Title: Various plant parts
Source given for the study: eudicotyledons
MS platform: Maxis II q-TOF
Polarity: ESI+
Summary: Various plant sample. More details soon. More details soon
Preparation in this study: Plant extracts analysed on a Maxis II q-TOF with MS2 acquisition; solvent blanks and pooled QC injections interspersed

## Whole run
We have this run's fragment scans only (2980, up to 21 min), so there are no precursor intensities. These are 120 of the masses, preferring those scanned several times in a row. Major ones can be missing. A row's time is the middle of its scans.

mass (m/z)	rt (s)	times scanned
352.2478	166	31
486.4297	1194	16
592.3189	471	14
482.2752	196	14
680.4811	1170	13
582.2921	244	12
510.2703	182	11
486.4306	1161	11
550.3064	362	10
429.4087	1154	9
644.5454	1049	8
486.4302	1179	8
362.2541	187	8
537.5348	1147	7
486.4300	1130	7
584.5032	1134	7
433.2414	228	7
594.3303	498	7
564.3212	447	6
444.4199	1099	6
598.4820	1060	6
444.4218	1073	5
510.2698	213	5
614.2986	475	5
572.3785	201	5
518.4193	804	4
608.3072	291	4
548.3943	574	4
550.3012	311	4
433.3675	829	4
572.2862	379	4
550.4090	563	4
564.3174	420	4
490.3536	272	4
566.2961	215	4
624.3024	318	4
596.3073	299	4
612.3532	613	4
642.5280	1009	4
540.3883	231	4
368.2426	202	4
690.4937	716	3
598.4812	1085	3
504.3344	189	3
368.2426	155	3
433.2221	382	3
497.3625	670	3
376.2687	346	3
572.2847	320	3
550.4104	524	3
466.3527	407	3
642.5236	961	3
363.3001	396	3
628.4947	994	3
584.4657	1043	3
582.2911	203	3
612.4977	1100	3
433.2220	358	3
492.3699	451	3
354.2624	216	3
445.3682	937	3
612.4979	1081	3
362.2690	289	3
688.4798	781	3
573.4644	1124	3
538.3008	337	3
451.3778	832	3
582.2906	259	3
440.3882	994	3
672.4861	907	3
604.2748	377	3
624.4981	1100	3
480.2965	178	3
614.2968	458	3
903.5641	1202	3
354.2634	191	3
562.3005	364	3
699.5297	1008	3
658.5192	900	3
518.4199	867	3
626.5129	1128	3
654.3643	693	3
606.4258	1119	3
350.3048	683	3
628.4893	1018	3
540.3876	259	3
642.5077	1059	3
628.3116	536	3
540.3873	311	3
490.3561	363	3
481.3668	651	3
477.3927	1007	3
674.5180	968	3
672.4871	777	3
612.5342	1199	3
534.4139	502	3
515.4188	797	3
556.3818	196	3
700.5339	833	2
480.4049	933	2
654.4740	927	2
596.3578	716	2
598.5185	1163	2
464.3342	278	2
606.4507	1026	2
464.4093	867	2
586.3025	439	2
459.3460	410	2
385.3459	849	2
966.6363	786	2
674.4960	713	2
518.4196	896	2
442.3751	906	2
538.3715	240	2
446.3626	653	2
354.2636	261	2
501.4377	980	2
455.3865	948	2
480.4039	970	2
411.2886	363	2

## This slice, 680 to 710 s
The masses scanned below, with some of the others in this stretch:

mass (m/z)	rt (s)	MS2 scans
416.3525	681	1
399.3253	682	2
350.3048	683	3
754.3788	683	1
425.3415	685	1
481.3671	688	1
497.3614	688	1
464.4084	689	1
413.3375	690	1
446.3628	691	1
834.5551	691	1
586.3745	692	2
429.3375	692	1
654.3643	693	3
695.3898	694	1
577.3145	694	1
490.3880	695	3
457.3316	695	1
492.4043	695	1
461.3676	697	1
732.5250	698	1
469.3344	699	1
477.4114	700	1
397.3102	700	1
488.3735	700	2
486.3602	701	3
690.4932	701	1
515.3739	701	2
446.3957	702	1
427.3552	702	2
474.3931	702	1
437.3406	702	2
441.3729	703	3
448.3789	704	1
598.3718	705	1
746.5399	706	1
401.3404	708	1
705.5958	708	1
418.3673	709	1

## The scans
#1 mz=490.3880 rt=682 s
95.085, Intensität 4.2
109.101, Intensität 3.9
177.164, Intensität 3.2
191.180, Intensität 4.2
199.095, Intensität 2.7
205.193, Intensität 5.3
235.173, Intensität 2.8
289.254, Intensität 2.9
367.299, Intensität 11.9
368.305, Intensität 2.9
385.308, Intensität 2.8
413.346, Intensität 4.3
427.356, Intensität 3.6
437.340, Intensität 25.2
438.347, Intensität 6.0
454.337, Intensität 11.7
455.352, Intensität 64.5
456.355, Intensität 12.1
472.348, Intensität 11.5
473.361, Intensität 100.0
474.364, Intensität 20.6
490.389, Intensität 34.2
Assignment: Likely formula C30H48O4 ([M+NH4]+, ion C30H52NO4+). Confidence 0.97.
Peak assignments: 95.085 = C7H11+ | 205.193 = C15H25+ | 437.340 = C30H45O2+ | 455.352 = C30H47O3+ | 473.361 = C30H49O4+ | 490.389 = precursor

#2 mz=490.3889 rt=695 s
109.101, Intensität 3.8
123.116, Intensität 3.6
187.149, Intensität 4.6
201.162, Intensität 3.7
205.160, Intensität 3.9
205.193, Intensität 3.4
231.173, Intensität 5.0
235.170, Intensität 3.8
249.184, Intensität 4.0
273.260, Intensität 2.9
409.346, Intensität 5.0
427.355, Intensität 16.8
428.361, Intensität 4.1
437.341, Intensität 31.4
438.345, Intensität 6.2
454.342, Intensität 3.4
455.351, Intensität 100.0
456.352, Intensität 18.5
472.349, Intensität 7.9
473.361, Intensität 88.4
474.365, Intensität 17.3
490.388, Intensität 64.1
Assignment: Likely formula C30H48O4 ([M+NH4]+, ion C30H52NO4+). Confidence 0.97.
Peak assignments: 187.149 = C14H19+ | 231.173 = C16H23O+ | 409.346 = C29H45O+ | 427.355 = C29H47O2+ | 437.341 = C30H45O2+ | 455.351 = C30H47O3+ | 473.361 = C30H49O4+ | 490.388 = precursor

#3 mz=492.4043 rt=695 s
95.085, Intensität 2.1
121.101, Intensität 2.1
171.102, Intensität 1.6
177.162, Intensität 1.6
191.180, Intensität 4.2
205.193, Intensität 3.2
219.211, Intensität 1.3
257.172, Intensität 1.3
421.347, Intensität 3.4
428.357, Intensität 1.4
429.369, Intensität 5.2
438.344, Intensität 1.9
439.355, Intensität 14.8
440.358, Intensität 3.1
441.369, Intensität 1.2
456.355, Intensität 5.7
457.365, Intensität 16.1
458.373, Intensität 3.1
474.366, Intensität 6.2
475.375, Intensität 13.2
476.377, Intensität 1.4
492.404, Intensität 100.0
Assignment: The ion is C30H54NO4+. Confidence 0.98.
Peak assignments: 95.085 = C7H11+ | 171.102 = C9H15O3+ | 177.162 = C13H21+ | 205.193 = C15H25+ | 219.211 = C16H27+ | 257.172 = C14H25O4+ | 421.347 = C30H45O+ | 429.369 = C29H49O2+ | 439.355 = C30H47O2+ | 457.365 = C30H49O3+ | 475.375 = C30H51O4+ | 492.404 = precursor

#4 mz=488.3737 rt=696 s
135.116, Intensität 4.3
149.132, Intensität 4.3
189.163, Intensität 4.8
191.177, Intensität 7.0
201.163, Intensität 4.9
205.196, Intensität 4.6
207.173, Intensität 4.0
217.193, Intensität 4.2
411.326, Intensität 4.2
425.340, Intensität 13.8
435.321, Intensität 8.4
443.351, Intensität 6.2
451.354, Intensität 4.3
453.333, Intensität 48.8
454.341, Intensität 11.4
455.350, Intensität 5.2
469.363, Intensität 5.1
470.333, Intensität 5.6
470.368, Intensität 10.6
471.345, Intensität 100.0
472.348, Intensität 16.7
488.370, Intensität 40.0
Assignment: Likely formula C30H46O4 ([M+NH4]+, ion C30H50NO4+). Confidence 0.95.
Peak assignments: 201.163 = C15H21+ | 205.196 = C15H25+ | 217.193 = C16H25+ | 411.326 = C28H43O2+ | 425.340 = C29H45O2+ | 435.321 = C30H43O2+ | 443.351 = C29H47O3+ | 453.333 = C30H45O3+ | 471.345 = C30H47O4+ | 488.370 = precursor

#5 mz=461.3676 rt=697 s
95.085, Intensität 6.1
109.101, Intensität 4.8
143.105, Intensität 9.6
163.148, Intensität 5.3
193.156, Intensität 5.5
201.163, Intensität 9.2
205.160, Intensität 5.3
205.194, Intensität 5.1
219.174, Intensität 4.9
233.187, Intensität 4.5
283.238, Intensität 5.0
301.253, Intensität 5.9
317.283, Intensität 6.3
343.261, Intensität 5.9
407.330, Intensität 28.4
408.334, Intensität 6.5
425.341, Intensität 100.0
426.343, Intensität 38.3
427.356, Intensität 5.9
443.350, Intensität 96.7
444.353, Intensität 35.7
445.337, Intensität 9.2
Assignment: Tentative composition C29H49O4+. Confidence 0.72.
Peak assignments: 95.085 = C7H11+ | 109.101 = C8H13+ | 143.105 = C8H15O2+ | 201.163 = C15H21+ | 205.160 = C14H21O+ | 205.194 = C15H25+ | 219.174 = C15H23O+ | 301.253 = C21H33O+ | 317.283 = C22H37O+ | 343.261 = C23H35O2+ | 407.330 = C29H43O+ | 425.341 = C29H45O2+ | 443.350 = C29H47O3+

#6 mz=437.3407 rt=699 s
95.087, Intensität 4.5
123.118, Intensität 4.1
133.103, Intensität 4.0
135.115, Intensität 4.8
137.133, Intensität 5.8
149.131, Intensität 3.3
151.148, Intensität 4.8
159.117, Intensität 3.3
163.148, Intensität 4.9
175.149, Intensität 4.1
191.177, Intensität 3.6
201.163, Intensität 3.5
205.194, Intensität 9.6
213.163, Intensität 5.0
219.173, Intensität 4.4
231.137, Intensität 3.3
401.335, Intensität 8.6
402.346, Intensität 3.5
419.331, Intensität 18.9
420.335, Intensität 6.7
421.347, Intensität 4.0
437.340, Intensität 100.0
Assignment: Tentative composition C30H45O2+. Confidence 0.57.
Peak assignments: 95.087 = C7H11+ | 133.103 = C10H13+ | 137.133 = C10H17+ | 151.148 = C11H19+ | 159.117 = C12H15+ | 175.149 = C13H19+ | 201.163 = C15H21+ | 205.194 = C15H25+ | 213.163 = C16H21+ | 219.173 = C15H23O+ | 231.137 = C15H19O2+ | 419.331 = C30H43O+ | 437.340 = precursor

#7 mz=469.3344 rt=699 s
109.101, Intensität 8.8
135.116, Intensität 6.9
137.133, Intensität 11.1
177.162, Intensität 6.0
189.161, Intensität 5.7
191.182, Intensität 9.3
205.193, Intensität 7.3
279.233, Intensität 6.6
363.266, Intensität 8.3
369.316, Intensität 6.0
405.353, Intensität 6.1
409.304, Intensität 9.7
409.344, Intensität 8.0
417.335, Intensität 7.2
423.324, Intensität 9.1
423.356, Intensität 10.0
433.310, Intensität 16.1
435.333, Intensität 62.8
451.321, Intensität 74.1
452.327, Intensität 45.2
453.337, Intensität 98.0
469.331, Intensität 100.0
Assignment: Tentative composition C30H45O4+.

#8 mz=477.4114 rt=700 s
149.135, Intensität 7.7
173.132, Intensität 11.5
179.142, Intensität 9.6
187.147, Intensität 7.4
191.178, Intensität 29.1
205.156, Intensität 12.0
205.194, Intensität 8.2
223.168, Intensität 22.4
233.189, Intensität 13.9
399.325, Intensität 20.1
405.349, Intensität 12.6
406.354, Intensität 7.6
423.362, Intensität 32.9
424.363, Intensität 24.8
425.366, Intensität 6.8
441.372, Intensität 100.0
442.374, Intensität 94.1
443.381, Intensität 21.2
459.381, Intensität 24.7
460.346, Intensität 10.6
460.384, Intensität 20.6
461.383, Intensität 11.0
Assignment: Likely formula C30H50O3 ([M+NH4]+, ion C30H54NO3+). What was isolated is the M+1 isotope of that ion. Confidence 0.90.

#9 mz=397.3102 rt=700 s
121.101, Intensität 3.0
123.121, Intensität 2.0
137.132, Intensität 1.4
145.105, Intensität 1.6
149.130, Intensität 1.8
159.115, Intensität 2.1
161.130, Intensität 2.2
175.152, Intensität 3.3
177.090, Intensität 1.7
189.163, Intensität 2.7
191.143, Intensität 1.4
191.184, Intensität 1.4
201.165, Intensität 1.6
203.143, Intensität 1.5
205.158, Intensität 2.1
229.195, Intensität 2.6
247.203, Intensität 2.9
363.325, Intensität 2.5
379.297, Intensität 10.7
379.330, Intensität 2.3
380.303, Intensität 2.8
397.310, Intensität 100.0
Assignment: Tentative composition C27H41O2+. Confidence 0.81.
Peak assignments: 137.132 = C10H17+ | 159.115 = C12H15+ | 177.090 = C11H13O2+ | 191.143 = C13H19O+ | 201.165 = C15H21+ | 203.143 = C14H19O+ | 205.158 = C14H21O+ | 229.195 = C17H25+ | 247.203 = C17H27O+ | 379.297 = C27H39O+ | 397.310 = precursor

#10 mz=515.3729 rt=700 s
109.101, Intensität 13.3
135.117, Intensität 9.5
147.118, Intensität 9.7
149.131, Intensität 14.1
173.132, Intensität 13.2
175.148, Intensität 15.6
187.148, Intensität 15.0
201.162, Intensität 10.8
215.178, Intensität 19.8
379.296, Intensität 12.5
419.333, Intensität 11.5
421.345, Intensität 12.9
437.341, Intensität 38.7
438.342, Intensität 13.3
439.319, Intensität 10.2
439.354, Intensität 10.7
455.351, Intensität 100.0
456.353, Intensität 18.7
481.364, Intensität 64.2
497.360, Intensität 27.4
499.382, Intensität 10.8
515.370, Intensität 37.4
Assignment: The ion is C32H51O5+. Confidence 1.00.
Peak assignments: 109.101 = C8H13+ | 147.118 = C11H15+ | 173.132 = C13H17+ | 175.148 = C13H19+ | 187.148 = C14H19+ | 201.162 = C15H21+ | 215.178 = C16H23+ | 379.296 = C27H39O+ | 419.333 = C30H43O+ | 421.345 = C30H45O+ | 437.341 = C30H45O2+ | 439.319 = C29H43O3+ | 439.354 = C30H47O2+ | 455.351 = C30H47O3+ | 497.360 = C32H49O4+ | 515.370 = precursor

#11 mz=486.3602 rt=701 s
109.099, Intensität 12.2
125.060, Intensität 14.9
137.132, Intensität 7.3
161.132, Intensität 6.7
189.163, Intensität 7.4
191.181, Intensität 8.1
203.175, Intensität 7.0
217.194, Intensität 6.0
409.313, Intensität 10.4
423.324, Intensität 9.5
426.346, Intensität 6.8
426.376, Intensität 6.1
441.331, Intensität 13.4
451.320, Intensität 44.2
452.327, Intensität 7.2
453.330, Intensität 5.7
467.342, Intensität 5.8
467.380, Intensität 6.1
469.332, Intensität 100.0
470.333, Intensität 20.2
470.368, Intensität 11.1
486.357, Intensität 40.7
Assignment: Likely formula C30H44O4 ([M+NH4]+, ion C30H48NO4+). Confidence 0.92.
Peak assignments: 109.099 = C8H13+ | 125.060 = C7H9O2+ | 137.132 = C10H17+ | 217.194 = C16H25+ | 409.313 = C28H41O2+ | 423.324 = C29H43O2+ | 441.331 = C29H45O3+ | 451.320 = C30H43O3+ | 469.332 = C30H45O4+ | 486.357 = precursor

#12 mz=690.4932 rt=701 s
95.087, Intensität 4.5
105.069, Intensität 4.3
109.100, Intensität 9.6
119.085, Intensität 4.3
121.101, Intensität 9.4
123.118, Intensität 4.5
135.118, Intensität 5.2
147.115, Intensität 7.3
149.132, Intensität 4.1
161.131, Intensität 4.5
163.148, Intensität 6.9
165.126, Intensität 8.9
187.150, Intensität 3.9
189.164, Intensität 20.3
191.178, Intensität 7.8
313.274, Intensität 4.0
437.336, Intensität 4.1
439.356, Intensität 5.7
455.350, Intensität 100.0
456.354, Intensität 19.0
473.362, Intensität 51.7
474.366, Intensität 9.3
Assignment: Tentative composition C40H68NO8+. Confidence 0.72.
Peak assignments: 95.087 = C7H11+ | 105.069 = C8H9+ | 109.100 = C8H13+ | 119.085 = C9H11+ | 147.115 = C11H15+ | 165.126 = C11H17O+ | 439.356 = C30H47O2+ | 455.350 = C30H47O3+ | 473.362 = C30H49O4+

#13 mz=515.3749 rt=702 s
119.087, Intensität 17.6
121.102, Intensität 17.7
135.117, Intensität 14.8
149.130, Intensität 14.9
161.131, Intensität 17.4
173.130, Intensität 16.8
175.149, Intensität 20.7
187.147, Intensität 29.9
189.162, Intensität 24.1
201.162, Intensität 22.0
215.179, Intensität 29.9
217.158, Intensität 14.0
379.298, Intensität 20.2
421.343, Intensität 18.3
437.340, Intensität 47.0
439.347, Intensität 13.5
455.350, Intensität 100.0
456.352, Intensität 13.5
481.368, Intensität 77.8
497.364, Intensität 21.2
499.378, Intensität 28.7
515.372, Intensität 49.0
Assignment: The ion is C32H51O5+. Confidence 1.00.
Peak assignments: 119.087 = C9H11+ | 175.149 = C13H19+ | 187.147 = C14H19+ | 201.162 = C15H21+ | 215.179 = C16H23+ | 217.158 = C15H21O+ | 379.298 = C27H39O+ | 421.343 = C30H45O+ | 437.340 = C30H45O2+ | 455.350 = C30H47O3+ | 497.364 = C32H49O4+ | 515.372 = precursor

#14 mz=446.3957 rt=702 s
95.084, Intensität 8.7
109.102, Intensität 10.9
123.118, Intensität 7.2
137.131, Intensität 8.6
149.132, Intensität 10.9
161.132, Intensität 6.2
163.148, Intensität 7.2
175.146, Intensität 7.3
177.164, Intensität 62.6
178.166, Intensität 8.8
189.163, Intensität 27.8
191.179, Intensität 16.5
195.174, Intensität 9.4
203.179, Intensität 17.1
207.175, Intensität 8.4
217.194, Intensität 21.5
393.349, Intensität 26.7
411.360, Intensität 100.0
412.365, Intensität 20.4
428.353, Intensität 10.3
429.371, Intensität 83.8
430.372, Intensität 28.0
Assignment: The ion is C29H52NO2+. Confidence 1.00.
Peak assignments: 95.084 = C7H11+ | 109.102 = C8H13+ | 137.131 = C10H17+ | 175.146 = C13H19+ | 177.164 = C13H21+ | 195.174 = C13H23O+ | 207.175 = C14H23O+ | 217.194 = C16H25+ | 393.349 = C29H45+ | 411.360 = C29H47O+ | 429.371 = C29H49O2+

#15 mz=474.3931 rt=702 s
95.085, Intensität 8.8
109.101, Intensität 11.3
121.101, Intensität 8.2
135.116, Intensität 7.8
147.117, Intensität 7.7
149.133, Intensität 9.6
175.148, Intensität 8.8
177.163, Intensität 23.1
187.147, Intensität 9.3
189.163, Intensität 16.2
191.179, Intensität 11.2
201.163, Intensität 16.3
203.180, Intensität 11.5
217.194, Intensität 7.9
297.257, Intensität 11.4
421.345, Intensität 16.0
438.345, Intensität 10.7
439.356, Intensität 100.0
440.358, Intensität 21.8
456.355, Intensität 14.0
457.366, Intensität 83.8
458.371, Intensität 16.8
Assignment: Likely formula C30H48O3 ([M+NH4]+, ion C30H52NO3+). Confidence 0.97.
Peak assignments: 95.085 = C7H11+ | 109.101 = C8H13+ | 147.117 = C11H15+ | 175.148 = C13H19+ | 177.163 = C13H21+ | 187.147 = C14H19+ | 201.163 = C15H21+ | 217.194 = C16H25+ | 297.257 = C22H33+ | 421.345 = C30H45O+ | 439.356 = C30H47O2+ | 457.366 = C30H49O3+

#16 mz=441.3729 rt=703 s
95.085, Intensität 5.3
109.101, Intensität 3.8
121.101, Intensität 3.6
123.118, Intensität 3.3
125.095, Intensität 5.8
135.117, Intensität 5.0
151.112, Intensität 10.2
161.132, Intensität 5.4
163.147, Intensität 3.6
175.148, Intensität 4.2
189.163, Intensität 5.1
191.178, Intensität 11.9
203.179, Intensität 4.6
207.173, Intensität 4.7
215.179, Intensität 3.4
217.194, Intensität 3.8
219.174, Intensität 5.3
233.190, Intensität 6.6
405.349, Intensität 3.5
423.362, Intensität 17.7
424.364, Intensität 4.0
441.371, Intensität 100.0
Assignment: The ion is C30H49O2+. Confidence 0.99. Likely class: Prenol lipids.
Peak assignments: 95.085 = C7H11+ | 109.101 = C8H13+ | 125.095 = C8H13O+ | 151.112 = C10H15O+ | 175.148 = C13H19+ | 207.173 = C14H23O+ | 215.179 = C16H23+ | 217.194 = C16H25+ | 219.174 = C15H23O+ | 233.190 = C16H25O+ | 405.349 = C30H45+ | 423.362 = C30H47O+ | 441.371 = precursor

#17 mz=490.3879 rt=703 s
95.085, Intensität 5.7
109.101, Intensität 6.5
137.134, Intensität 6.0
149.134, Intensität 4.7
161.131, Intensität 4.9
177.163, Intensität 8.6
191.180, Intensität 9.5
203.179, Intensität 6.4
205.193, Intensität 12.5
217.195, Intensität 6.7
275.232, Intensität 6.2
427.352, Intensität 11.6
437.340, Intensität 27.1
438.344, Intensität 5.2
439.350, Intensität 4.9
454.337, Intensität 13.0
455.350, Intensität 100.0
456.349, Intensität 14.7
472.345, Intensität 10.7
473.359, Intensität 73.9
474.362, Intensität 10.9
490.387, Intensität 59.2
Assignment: The ion is C30H52NO4+. Confidence 1.00.
Peak assignments: 95.085 = C7H11+ | 109.101 = C8H13+ | 177.163 = C13H21+ | 205.193 = C15H25+ | 217.195 = C16H25+ | 427.352 = C29H47O2+ | 437.340 = C30H45O2+ | 455.350 = C30H47O3+ | 456.349 = C29H46NO3+ | 473.359 = C30H49O4+ | 490.387 = precursor

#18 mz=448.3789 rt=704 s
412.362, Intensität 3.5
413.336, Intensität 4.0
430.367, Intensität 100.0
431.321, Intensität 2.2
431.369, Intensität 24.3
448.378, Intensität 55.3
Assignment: The ion is C28H50NO3+. Confidence 0.94.
Peak assignments: 413.336 = C28H45O2+ | 430.367 = C28H48NO2+ | 448.378 = precursor

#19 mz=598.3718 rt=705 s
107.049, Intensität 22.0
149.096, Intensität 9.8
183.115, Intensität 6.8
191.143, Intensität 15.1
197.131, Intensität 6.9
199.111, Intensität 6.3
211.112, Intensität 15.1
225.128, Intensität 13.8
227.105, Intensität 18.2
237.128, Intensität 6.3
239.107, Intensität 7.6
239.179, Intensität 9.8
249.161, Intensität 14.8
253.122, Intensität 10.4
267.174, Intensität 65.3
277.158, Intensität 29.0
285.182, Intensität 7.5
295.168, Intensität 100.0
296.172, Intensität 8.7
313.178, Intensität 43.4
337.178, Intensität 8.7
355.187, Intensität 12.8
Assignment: Formula candidates: C35H52NO7+, score 0.10.

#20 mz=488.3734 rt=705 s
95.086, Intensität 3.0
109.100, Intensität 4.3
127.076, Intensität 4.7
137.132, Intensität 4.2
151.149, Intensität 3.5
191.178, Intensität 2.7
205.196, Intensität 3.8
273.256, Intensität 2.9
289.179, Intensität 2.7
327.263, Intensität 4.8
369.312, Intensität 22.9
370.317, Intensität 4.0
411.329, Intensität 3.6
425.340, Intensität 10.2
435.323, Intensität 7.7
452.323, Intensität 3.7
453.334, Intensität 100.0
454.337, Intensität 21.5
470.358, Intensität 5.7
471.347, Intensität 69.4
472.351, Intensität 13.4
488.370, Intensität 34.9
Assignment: Likely formula C30H46O4 ([M+NH4]+, ion C30H50NO4+). Confidence 0.94.
Peak assignments: 109.100 = C8H13+ | 127.076 = C7H11O2+ | 137.132 = C10H17+ | 369.312 = C26H41O+ | 425.340 = C29H45O2+ | 435.323 = C30H43O2+ | 453.334 = C30H45O3+ | 470.358 = C30H48NO3+ | 471.347 = C30H47O4+ | 488.370 = precursor

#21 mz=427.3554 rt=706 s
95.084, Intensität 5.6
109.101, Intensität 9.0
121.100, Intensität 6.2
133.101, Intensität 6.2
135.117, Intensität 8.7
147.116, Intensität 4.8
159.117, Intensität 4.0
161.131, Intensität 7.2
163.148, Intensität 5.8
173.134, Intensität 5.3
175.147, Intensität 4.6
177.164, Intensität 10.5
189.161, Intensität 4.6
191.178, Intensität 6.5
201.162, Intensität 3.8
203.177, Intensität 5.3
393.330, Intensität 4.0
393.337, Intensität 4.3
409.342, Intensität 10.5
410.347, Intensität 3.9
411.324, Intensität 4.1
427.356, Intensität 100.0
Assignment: Tentative composition C29H47O2+. Confidence 0.84.
Peak assignments: 95.084 = C7H11+ | 109.101 = C8H13+ | 133.101 = C10H13+ | 147.116 = C11H15+ | 159.117 = C12H15+ | 173.134 = C13H17+ | 175.147 = C13H19+ | 177.164 = C13H21+ | 201.162 = C15H21+ | 409.342 = C29H45O+ | 411.324 = C28H43O2+ | 427.356 = precursor
Possible structures for C29H46O2 [M+H]+ (probability): CC(=O)C(C)CCC(C)C1CCC2(C)C3CCC4C(C)C(=O)CCC45CC35CCC12C: 0.13 | CC1(C)CCC2(O)CCC3(C)C(=CCC4C5(C)CCC(=O)C(C)(C)C5CCC43C)C2C1: 0.09 | CC1(C)CCC2(O)CCC3(C)C(=CC(O)C4C5(C)CC=CC(C)(C)C5CCC43C)C2C1: 0.04 | none of these: 0.74

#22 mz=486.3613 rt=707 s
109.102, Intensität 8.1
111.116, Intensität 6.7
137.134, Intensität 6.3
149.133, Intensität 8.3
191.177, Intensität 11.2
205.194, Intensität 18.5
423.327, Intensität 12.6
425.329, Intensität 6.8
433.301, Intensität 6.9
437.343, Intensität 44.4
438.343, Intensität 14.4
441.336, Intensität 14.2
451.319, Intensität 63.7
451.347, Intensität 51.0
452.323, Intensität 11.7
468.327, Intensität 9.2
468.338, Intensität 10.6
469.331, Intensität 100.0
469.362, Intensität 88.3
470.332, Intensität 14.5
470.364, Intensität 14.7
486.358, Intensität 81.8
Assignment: The ion is C30H48NO4+. A better scan would help confirm this. Confidence 0.98.
Peak assignments: 109.102 = C8H13+ | 111.116 = C8H15+ | 205.194 = C15H25+ | 423.327 = C29H43O2+ | 441.336 = C29H45O3+ | 451.319 = C30H43O3+ | 469.331 = C30H45O4+ | 486.358 = precursor

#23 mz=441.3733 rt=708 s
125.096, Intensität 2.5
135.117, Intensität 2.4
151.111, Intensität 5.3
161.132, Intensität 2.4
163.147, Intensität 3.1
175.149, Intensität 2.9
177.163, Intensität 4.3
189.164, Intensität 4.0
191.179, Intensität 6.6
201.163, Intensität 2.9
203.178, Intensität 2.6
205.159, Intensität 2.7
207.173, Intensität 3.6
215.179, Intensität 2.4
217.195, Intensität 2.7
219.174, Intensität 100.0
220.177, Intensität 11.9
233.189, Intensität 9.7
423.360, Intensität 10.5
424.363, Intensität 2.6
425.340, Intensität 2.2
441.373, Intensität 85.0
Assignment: Likely formula C30H48O2 ([M+H]+, ion C30H49O2+). Confidence 0.97.
Peak assignments: 151.111 = C10H15O+ | 177.163 = C13H21+ | 219.174 = C15H23O+ | 233.189 = C16H25O+ | 423.360 = C30H47O+ | 441.373 = precursor

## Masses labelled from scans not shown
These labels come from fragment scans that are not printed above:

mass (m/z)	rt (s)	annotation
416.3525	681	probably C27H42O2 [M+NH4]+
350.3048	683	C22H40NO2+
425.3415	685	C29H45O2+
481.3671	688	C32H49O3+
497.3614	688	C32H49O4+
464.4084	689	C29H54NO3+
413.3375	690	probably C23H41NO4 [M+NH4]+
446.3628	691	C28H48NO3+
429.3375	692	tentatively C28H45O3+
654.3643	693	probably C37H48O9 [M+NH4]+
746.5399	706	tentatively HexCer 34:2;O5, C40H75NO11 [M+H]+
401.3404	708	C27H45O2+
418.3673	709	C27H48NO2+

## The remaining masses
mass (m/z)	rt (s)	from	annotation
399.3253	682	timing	probably [M+H]+ of the molecule that gives 416.3525 (C27H42O2)
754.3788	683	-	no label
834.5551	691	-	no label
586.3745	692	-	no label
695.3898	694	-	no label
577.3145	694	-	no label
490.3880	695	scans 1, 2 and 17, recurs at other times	probably C30H48O4 [M+NH4]+ (perhaps background, or a peak's tail)
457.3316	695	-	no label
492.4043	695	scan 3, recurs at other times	C30H54NO4+ (perhaps background, or a peak's tail)
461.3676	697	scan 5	tentatively C29H49O4+
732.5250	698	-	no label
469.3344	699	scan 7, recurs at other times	tentatively C30H45O4+ (perhaps background, or a peak's tail)
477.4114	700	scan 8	perhaps an isotope peak of C30H54NO3+
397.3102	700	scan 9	tentatively C27H41O2+
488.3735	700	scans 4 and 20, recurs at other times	probably C30H46O4 [M+NH4]+ (perhaps background, or a peak's tail)
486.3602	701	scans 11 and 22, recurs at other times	probably C30H44O4 [M+NH4]+ (perhaps background, or a peak's tail)
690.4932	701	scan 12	tentatively C40H68NO8+
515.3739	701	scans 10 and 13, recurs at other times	C32H51O5+ (perhaps background, or a peak's tail)
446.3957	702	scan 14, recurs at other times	C29H52NO2+ (perhaps background, or a peak's tail)
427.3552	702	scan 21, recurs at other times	tentatively C29H47O2+ (perhaps background, or a peak's tail)
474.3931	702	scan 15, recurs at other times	probably C30H48O3 [M+NH4]+ (perhaps background, or a peak's tail)
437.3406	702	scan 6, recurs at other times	tentatively C30H45O2+ (perhaps background, or a peak's tail)
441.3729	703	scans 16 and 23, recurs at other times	probably C30H48O2 [M+H]+ (perhaps background, or a peak's tail)
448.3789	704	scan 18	C28H50NO3+
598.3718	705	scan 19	no label
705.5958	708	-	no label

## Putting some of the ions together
- At 681 s, 2 masses probably come from one molecule, C27H42O2: 416.3525 [M+NH4]+ and 399.3253 [M+H]+.